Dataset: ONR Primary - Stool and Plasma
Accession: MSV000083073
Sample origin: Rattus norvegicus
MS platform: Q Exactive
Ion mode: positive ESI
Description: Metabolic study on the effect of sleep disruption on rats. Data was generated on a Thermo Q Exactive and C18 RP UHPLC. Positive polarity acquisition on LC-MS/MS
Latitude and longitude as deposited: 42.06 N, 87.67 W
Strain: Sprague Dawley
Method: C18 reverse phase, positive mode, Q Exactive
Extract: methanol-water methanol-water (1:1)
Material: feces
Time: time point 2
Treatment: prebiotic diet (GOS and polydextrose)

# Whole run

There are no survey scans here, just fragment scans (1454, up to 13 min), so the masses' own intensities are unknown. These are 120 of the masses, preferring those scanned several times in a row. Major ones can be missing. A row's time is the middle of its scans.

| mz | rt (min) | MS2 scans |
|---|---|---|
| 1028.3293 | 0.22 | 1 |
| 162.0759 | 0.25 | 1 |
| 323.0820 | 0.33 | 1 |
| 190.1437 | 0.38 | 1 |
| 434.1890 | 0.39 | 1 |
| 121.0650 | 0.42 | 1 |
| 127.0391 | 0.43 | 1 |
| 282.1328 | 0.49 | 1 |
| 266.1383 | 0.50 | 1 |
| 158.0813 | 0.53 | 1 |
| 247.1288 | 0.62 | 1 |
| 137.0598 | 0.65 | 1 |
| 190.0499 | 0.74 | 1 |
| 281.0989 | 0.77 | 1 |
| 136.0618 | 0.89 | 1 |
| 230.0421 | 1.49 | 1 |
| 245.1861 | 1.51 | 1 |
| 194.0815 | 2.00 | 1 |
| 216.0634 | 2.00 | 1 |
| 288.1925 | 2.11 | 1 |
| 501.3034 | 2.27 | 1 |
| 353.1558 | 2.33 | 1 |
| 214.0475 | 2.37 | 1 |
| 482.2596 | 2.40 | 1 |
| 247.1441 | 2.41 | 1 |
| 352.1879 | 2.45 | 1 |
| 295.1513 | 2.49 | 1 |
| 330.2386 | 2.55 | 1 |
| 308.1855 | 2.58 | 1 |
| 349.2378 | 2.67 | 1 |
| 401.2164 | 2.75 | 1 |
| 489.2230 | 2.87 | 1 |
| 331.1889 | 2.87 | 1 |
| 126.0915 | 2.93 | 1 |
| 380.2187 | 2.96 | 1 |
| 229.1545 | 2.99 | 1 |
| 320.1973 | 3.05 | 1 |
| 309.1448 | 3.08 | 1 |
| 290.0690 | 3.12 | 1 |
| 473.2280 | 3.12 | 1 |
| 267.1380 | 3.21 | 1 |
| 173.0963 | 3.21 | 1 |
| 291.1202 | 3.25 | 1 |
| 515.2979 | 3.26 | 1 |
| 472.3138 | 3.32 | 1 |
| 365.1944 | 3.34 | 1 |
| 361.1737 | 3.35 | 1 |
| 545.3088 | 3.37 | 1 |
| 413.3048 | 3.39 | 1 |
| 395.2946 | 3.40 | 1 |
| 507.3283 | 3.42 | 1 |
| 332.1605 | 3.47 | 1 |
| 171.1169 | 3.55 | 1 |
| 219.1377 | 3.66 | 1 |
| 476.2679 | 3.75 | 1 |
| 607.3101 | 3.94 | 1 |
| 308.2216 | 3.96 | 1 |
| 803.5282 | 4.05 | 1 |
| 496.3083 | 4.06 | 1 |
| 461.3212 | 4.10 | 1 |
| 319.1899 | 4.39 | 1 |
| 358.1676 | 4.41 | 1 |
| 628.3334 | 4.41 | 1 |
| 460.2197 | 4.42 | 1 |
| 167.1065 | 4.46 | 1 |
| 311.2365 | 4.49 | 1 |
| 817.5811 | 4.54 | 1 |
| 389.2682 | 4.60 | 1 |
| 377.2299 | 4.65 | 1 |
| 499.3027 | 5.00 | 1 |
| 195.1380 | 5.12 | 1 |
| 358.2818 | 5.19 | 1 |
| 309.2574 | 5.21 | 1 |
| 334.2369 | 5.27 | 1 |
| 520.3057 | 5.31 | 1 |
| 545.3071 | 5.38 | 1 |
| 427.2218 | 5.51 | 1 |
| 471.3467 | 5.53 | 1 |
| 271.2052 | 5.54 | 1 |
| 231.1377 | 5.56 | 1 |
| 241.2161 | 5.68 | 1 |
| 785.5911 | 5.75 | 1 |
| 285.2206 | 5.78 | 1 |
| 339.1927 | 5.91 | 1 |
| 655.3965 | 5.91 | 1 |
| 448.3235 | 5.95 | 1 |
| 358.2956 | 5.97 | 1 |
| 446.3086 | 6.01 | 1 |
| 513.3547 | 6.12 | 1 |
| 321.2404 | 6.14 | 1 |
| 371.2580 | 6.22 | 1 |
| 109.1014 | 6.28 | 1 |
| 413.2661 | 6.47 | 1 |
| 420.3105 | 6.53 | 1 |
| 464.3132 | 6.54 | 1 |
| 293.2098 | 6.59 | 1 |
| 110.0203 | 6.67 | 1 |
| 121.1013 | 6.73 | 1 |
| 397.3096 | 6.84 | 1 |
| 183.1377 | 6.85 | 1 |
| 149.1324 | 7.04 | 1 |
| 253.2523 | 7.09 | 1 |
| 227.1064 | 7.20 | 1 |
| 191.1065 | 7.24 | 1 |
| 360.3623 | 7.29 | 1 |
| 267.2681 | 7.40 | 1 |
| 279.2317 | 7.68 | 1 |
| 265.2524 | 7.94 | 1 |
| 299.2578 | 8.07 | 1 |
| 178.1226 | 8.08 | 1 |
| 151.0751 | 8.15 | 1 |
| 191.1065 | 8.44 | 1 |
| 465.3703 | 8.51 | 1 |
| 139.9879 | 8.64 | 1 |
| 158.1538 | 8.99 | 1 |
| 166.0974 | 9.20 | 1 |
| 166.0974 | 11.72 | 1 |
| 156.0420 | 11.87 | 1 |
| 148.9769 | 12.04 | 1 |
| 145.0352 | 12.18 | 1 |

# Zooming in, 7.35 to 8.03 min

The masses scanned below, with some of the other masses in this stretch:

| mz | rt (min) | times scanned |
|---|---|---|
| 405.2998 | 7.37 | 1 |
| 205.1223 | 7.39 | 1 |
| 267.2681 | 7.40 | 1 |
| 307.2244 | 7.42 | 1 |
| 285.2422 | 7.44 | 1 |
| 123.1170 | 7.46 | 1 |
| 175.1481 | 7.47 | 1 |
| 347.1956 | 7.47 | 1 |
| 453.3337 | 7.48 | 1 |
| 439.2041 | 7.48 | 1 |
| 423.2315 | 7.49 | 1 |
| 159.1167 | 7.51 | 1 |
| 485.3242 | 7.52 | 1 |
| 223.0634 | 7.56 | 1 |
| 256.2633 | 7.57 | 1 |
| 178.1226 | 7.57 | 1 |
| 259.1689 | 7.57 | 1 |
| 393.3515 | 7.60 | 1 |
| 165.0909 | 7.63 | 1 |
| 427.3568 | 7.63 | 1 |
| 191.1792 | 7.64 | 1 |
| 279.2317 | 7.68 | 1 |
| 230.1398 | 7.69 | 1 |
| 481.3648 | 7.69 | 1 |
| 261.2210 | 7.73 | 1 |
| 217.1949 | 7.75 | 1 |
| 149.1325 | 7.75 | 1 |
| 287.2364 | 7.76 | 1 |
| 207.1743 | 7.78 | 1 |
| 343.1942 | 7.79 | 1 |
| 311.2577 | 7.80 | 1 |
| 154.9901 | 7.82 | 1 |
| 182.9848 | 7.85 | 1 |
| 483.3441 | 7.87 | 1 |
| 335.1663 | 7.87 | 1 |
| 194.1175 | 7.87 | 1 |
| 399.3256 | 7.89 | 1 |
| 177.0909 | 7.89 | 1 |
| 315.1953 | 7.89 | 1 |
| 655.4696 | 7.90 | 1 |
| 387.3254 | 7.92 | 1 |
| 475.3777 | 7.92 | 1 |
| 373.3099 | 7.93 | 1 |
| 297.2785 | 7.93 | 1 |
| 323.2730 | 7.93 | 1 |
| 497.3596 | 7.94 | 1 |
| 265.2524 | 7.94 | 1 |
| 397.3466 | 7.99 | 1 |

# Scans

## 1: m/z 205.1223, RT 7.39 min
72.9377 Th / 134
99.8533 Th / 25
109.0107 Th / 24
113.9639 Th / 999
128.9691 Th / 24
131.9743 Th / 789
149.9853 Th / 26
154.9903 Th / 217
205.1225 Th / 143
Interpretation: Likely inorganic or metal-containing ion.

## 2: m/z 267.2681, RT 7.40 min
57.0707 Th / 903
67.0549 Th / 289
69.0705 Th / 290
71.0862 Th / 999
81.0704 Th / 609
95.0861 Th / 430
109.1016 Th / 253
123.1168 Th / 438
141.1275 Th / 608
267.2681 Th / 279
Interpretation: Ion formula C18H35O+; adduct and structure open. Likely class: Fatty Acyls.
Assigned peaks:
267.2681: precursor
141.1275: C9H17O+
123.1168: C9H15+
109.1016: C8H13+
95.0861: C7H11+
81.0704: C6H9+
71.0862: C5H11+
69.0705: C5H9+
67.0549: C5H7+
57.0707: C4H9+

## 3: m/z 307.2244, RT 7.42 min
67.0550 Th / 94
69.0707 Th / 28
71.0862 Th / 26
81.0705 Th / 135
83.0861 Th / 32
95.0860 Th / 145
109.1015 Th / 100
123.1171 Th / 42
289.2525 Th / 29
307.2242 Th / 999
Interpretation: Ion formula probably C17H32NaO3+. This ion alone may not settle the call.
Assigned peaks:
307.2242: precursor
123.1171: C9H15+
109.1015: C8H13+
95.0860: C7H11+
83.0861: C6H11+
81.0705: C6H9+
71.0862: C5H11+
69.0707: C5H9+
67.0550: C5H7+

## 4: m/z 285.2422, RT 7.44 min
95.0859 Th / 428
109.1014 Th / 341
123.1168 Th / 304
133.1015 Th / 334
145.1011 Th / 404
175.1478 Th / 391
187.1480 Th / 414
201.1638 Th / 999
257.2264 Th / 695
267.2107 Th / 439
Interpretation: Ion formula probably C17H33O3+.
Assigned peaks:
201.1638: C15H21+
187.1480: C14H19+
145.1011: C11H13+
133.1015: C10H13+
123.1168: C9H15+
109.1014: C8H13+
95.0859: C7H11+

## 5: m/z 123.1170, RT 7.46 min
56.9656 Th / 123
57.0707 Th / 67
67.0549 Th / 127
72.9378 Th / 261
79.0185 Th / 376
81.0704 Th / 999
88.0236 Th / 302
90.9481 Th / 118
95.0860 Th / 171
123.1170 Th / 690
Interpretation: Ion formula C9H15+; adduct and structure open.
Assigned peaks:
123.1170: precursor
95.0860: C7H11+ (loss of C2H4)
81.0704: C6H9+ (loss of C3H6)
67.0549: C5H7+ (loss of C4H8)
57.0707: C4H9+ (loss of C5H6)

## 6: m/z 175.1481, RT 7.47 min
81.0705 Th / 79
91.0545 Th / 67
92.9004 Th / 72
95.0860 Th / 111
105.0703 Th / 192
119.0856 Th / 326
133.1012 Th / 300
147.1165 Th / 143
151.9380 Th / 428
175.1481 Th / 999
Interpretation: Ion formula C13H19+; adduct and structure open.
Assigned peaks:
175.1481: precursor
147.1165: C11H15+ (loss of C2H4)
133.1012: C10H13+ (loss of C3H6)
119.0856: C9H11+ (loss of C4H8)
105.0703: C8H9+ (loss of C5H10)
95.0860: C7H11+ (loss of C6H8)
91.0545: C7H7+ (loss of C6H12)
81.0705: C6H9+ (loss of C7H10)

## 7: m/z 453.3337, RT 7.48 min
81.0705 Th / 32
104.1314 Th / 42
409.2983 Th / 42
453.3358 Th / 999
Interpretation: Ion formula C28H46NaO3+; adduct and structure open. This ion alone may not settle the call.

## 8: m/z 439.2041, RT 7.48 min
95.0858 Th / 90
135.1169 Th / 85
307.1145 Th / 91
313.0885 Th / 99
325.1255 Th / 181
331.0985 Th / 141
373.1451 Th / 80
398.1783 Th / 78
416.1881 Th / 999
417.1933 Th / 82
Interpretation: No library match. No formula scored well. Fragments with one fitting formula: 135.1169 C10H15+, 95.0858 C7H11+.

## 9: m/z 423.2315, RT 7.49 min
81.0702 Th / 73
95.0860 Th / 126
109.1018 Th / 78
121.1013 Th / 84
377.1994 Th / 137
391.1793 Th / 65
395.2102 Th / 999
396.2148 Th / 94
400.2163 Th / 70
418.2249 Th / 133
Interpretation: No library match. No formula scored well. Fragments with one fitting formula: 109.1018 C8H13+, 95.0860 C7H11+, 81.0702 C6H9+.

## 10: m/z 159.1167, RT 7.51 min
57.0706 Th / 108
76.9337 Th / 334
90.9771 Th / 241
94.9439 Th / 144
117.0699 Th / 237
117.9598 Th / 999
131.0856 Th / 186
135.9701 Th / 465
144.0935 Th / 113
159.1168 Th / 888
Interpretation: Ion formula C12H15+; adduct and structure open. This scan alone may not settle the call. Some main peaks are unassigned, so the spectrum may be mixed.

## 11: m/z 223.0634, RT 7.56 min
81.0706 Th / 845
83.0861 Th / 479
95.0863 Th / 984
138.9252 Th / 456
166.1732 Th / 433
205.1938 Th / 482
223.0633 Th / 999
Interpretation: Likely inorganic or metal-containing ion. This scan alone may not settle the call.

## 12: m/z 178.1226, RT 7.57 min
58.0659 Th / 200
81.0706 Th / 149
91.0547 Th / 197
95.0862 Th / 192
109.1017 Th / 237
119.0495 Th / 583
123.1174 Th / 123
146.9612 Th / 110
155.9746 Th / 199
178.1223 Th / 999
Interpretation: Ion C11H16NO+, likely [M]+ of C11H16NO; structure open.
Assigned peaks:
178.1223: precursor
123.1174: C9H15+ (loss of C2HNO)
119.0495: C8H7O+ (loss of C3H9N)
109.1017: C8H13+ (loss of C3H3NO)
95.0862: C7H11+ (loss of C4H5NO)
91.0547: C7H7+ (loss of C4H9NO)
81.0706: C6H9+ (loss of C5H7NO)
58.0659: C3H8N+
Candidates for C11H16NO [M]+, with the chance of each:
(2-formylphenyl)methyl-trimethylazanium, C[N+](C)(C)Cc1ccccc1C=O, p=35%
trimethyl(phenacyl)azanium, C[N+](C)(C)CC(=O)c1ccccc1, p=14%
(3-formylphenyl)methyl-trimethylazanium, C[N+](C)(C)Cc1cccc(C=O)c1, p=12%
(4-formylphenyl)methyl-trimethylazanium, C[N+](C)(C)Cc1ccc(C=O)cc1, p=10%
other, p=29%

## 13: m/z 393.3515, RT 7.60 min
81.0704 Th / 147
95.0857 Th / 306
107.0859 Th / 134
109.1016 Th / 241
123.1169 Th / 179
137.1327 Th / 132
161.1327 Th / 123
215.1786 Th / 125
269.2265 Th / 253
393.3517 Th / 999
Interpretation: Ion formula probably C29H45+.
Assigned peaks:
393.3517: precursor
269.2265: C20H29+
161.1327: C12H17+
137.1327: C10H17+
123.1169: C9H15+
109.1016: C8H13+
107.0859: C8H11+
95.0857: C7H11+
81.0704: C6H9+

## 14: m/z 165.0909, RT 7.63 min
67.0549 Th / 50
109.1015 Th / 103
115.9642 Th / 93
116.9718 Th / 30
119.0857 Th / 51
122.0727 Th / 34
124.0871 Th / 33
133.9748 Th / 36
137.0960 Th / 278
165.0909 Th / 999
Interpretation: Ion formula probably C10H13O2+. May be an in-source fragment.
Assigned peaks:
165.0909: precursor
137.0960: C9H13O+ (loss of CO)
122.0727: C8H10O+•
119.0857: C9H11+ (loss of CH2O2)
109.1015: C8H13+ (loss of C2O2)
67.0549: C5H7+ (loss of C5H6O2)

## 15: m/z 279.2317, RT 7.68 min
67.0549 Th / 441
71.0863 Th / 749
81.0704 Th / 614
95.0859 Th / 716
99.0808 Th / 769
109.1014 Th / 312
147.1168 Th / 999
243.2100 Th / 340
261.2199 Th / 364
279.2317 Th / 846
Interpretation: Ion formula C18H31O2+; adduct and structure open. Likely class: Fatty Acyls.
Assigned peaks:
279.2317: precursor
147.1168: C11H15+
109.1014: C8H13+
99.0808: C6H11O+
95.0859: C7H11+
81.0704: C6H9+
71.0863: C5H11+
67.0549: C5H7+

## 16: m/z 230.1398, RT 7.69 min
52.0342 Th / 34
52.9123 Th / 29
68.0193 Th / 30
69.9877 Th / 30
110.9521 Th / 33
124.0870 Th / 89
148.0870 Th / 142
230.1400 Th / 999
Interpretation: Ion formula C12H16N5+; adduct and structure open. This scan alone may not settle the call.
Assigned peaks:
230.1400: precursor
148.0870: C8H10N3+ (loss of C4H6N2)
124.0870: C6H10N3+

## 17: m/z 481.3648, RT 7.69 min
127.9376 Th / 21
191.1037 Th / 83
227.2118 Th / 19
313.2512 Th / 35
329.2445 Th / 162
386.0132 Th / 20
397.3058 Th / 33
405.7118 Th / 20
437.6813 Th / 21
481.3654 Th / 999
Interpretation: Ion formula probably C30H50NaO3+. This scan alone may not settle the call.
Assigned peaks:
481.3654: precursor
329.2445: C20H34NaO2+
313.2512: C20H34NaO+
191.1037: C10H16NaO2+

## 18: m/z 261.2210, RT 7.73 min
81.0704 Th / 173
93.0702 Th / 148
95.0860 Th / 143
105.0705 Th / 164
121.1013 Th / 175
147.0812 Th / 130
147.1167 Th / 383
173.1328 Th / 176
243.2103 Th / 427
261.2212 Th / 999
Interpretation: Ion formula C18H29O+; adduct and structure open.
Assigned peaks:
261.2212: precursor
243.2103: C18H27+ (loss of H2O)
173.1328: C13H17+ (loss of C5H12O)
147.1167: C11H15+
147.0812: C10H11O+
105.0705: C8H9+
95.0860: C7H11+
93.0702: C7H9+
81.0704: C6H9+

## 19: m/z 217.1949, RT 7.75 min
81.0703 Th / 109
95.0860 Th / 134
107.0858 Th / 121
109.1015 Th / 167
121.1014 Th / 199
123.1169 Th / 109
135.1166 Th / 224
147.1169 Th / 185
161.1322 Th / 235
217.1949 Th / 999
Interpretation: Ion formula C16H25+; adduct and structure open.
Assigned peaks:
217.1949: precursor
161.1322: C12H17+ (loss of C4H8)
147.1169: C11H15+ (loss of C5H10)
135.1166: C10H15+ (loss of C6H10)
123.1169: C9H15+ (loss of C7H10)
109.1015: C8H13+
107.0858: C8H11+
95.0860: C7H11+
81.0703: C6H9+

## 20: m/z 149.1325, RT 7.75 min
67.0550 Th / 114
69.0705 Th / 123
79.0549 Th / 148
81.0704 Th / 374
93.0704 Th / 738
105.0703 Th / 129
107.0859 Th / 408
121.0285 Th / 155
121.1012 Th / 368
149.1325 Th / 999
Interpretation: Ion formula C11H17+; adduct and structure open.
Assigned peaks:
149.1325: precursor
107.0859: C8H11+ (loss of C3H6)
105.0703: C8H9+ (loss of C3H8)
93.0704: C7H9+ (loss of C4H8)
81.0704: C6H9+ (loss of C5H8)
79.0549: C6H7+ (loss of C5H10)
69.0705: C5H9+ (loss of C6H8)
67.0550: C5H7+ (loss of C6H10)

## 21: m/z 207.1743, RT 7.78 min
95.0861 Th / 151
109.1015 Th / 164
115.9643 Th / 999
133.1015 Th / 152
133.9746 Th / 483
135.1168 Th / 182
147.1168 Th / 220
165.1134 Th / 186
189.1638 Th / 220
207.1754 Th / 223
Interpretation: Ion C14H23O+, likely [M+H]+ of C14H22O; structure open. Some main peaks are unassigned, so the spectrum may be mixed.

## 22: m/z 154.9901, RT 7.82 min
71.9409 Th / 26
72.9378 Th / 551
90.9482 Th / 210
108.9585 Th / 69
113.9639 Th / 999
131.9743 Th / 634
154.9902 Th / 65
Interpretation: Likely inorganic or metal-containing ion.

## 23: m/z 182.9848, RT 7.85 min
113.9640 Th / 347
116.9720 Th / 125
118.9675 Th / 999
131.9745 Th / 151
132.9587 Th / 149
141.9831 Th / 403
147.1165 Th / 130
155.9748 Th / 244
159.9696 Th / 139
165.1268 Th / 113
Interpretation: Likely inorganic or metal-containing ion.

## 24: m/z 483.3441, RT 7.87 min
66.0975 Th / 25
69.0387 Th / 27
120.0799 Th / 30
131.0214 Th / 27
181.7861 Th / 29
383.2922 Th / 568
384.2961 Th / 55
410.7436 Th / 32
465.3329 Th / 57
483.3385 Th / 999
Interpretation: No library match. Formula candidates: C26H47N2O6+ 0.11.

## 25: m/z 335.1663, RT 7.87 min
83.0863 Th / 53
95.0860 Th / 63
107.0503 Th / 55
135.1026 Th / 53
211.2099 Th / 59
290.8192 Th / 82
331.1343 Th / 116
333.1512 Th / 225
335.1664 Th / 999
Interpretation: Reads as iron adduct ion (FeC18H31O2+). This scan alone may not settle the call.

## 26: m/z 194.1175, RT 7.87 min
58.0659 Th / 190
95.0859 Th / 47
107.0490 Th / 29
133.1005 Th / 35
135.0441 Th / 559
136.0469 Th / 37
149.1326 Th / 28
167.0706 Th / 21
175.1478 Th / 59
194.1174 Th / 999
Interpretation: Ion formula C11H16NO2+; adduct and structure open.
Assigned peaks:
194.1174: precursor
135.0441: C8H7O2+ (loss of C3H9N)
133.1005: C10H13+ (loss of CH3NO2)
107.0490: C7H7O+ (loss of C4H9NO)
95.0859: C7H11+ (loss of C4H5NO2)
58.0659: C3H8N+

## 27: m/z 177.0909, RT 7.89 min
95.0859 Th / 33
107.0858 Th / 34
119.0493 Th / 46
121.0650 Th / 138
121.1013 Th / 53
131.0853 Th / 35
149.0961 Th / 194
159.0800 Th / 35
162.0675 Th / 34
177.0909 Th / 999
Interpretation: Ion formula C11H13O2+; adduct and structure open.
Assigned peaks:
177.0909: precursor
162.0675: C10H10O2+•
159.0800: C11H11O+ (loss of H2O)
149.0961: C10H13O+ (loss of CO)
131.0853: C10H11+ (loss of CH2O2)
121.0650: C8H9O+ (loss of C3H4O)
119.0493: C8H7O+ (loss of C3H6O)
107.0858: C8H11+ (loss of C3H2O2)
95.0859: C7H11+ (loss of C4H2O2)

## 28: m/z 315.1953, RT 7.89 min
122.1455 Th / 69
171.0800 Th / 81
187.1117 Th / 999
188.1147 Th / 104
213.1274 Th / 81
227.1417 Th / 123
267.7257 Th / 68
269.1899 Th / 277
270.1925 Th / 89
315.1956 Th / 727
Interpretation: [M+H]+ of C20H26O3; best candidate, uncertain: CC(C)c1ccc2c(c1)C(=O)CC1C(C)(C(=O)O)CCCC21C. This scan alone may not settle the call.
Assigned peaks:
315.1956: precursor
269.1899: C19H25O+ (loss of CH2O2)
213.1274: C15H17O+
187.1117: C13H15O+
171.0800: C12H11O+
Candidates for C20H26O3 [M+H]+, with the chance of each:
CC(C)c1ccc2c(c1)C(=O)CC1C(C)(C(=O)O)CCCC21C, p=54%
CC(C)c1ccc2c(c1)C(=O)CC1C(C)(OC=O)CCCC21C, p=8%
CC(C)c1cc2c(cc1O)C1(C)CCCC3(C)C(=O)OC(C2)C31, p=4%
CC(C)c1ccc2c(c1)C(=O)CC1(C)C(C(=O)O)CCCC21C, p=3%
other, p=31%

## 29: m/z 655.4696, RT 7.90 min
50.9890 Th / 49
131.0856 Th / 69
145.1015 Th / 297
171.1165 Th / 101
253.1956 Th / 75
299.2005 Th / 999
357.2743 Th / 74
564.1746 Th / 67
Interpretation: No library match. No formula scored well. Fragments with one fitting formula: 171.1165 C13H15+, 145.1015 C11H13+, 131.0856 C10H11+.

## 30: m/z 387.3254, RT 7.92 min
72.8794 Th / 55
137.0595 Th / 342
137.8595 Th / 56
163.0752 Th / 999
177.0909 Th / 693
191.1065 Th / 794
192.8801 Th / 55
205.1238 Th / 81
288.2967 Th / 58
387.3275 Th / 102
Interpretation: Ion formula C26H43O2+; adduct and structure open.
Assigned peaks:
387.3275: precursor
191.1065: C12H15O2+
177.0909: C11H13O2+
163.0752: C10H11O2+
137.0595: C8H9O2+

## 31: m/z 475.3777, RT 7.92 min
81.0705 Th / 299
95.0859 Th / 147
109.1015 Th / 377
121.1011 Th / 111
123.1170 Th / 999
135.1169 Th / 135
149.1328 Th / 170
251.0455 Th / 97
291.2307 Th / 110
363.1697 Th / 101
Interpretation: Ion formula C30H51O4+; adduct and structure open.
Assigned peaks:
149.1328: C11H17+
135.1169: C10H15+
123.1170: C9H15+
109.1015: C8H13+
95.0859: C7H11+
81.0705: C6H9+

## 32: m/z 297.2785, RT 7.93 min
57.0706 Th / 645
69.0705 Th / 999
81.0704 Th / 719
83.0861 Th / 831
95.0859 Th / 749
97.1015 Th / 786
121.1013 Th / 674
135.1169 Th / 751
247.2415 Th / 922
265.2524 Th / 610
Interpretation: A weak lead: FA 18:1 methyl ester, C19H36O2, [M+H]+.
Assigned peaks:
265.2524: C18H33O+ (loss of CH4O)
247.2415: C18H31+
135.1169: C10H15+
97.1015: C7H13+
95.0859: C7H11+
83.0861: C6H11+
81.0704: C6H9+
69.0705: C5H9+
57.0706: C4H9+

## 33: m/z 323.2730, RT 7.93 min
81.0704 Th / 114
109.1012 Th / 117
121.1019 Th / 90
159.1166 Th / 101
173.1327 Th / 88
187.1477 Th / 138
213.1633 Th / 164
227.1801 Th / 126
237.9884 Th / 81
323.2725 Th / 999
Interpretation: Ion formula probably C24H35+.
Assigned peaks:
323.2725: precursor
227.1801: C17H23+ (loss of C7H12)
213.1633: C16H21+
187.1477: C14H19+
173.1327: C13H17+
159.1166: C12H15+
109.1012: C8H13+
81.0704: C6H9+

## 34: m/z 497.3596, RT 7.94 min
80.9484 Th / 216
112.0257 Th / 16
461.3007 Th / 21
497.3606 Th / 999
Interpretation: Ion formula C30H50NaO4+; adduct and structure open. This ion alone may not settle the call.

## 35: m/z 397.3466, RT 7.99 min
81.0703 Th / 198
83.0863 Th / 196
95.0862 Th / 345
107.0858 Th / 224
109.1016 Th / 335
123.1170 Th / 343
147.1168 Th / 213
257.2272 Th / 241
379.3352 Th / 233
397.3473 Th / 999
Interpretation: Ion formula C28H45O+; adduct and structure open.
Assigned peaks:
397.3473: precursor
379.3352: C28H43+ (loss of H2O)
257.2272: C19H29+
147.1168: C11H15+
123.1170: C9H15+
109.1016: C8H13+
107.0858: C8H11+
95.0862: C7H11+
83.0863: C6H11+
81.0703: C6H9+

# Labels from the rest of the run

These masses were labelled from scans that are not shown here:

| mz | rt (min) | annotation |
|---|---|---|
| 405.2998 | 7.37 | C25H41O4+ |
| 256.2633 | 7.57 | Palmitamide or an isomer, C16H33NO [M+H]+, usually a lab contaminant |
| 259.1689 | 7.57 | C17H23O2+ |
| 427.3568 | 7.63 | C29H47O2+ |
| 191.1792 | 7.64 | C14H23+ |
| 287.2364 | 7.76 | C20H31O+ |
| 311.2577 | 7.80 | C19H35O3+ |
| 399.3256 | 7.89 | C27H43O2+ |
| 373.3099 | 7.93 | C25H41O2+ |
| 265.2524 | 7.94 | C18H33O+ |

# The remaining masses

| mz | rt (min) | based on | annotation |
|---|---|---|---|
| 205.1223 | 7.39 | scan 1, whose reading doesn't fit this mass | unknown |
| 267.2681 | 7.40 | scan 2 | C18H35O+ |
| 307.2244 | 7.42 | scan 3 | tentatively C17H32NaO3+ |
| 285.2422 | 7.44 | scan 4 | tentatively C17H33O3+ |
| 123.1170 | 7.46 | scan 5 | C9H15+ |
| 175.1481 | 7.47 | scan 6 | C13H19+ |
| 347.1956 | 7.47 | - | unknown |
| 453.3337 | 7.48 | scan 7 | probably C28H46NaO3+ |
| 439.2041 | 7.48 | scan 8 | unknown |
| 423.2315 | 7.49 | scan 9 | unknown |
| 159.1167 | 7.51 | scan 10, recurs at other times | probably C12H15+ (the spectrum may be mixed) (perhaps background, or a peak's tail) |
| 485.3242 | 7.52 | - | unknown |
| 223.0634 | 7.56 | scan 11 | probably an inorganic or metal-containing ion |
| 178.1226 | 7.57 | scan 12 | probably C11H16NO [M]+ |
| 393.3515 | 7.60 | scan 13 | tentatively C29H45+ |
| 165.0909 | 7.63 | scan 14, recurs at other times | tentatively C10H13O2+ (perhaps background, or a peak's tail) |
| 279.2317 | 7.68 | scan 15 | C18H31O2+ |
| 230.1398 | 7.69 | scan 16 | probably C12H16N5+ |
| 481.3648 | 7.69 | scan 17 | tentatively C30H50NaO3+ |
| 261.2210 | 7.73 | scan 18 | C18H29O+ |
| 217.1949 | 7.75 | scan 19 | C16H25+ |
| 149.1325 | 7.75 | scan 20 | C11H17+ |
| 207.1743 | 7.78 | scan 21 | probably C14H22O [M+H]+ (the spectrum may be mixed) |
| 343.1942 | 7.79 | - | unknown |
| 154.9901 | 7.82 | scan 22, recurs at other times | probably an inorganic or metal-containing ion (perhaps background, or a peak's tail) |
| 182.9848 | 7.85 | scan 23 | probably an inorganic or metal-containing ion |
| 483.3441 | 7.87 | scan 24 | unknown |
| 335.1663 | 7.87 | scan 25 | probably an iron adduct ion |
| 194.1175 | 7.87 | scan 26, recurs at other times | C11H16NO2+ (perhaps background, or a peak's tail) |
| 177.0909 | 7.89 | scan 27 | C11H13O2+ |
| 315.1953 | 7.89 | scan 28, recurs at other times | tentatively CC(C)c1ccc2c(c1)C(=O)CC1C(C)(C(=O)O)CCCC21C, C20H26O3 [M+H]+ (perhaps background, or a peak's tail) |
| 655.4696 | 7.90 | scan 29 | unknown |
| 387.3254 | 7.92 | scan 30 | C26H43O2+ |
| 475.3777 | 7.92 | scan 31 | C30H51O4+ |
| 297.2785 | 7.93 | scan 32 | tentatively FA 18:1 methyl ester, C19H36O2 [M+H]+ |
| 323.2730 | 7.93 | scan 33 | tentatively C24H35+ |
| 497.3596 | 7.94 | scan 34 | probably C30H50NaO4+ |
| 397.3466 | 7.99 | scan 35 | C28H45O+ |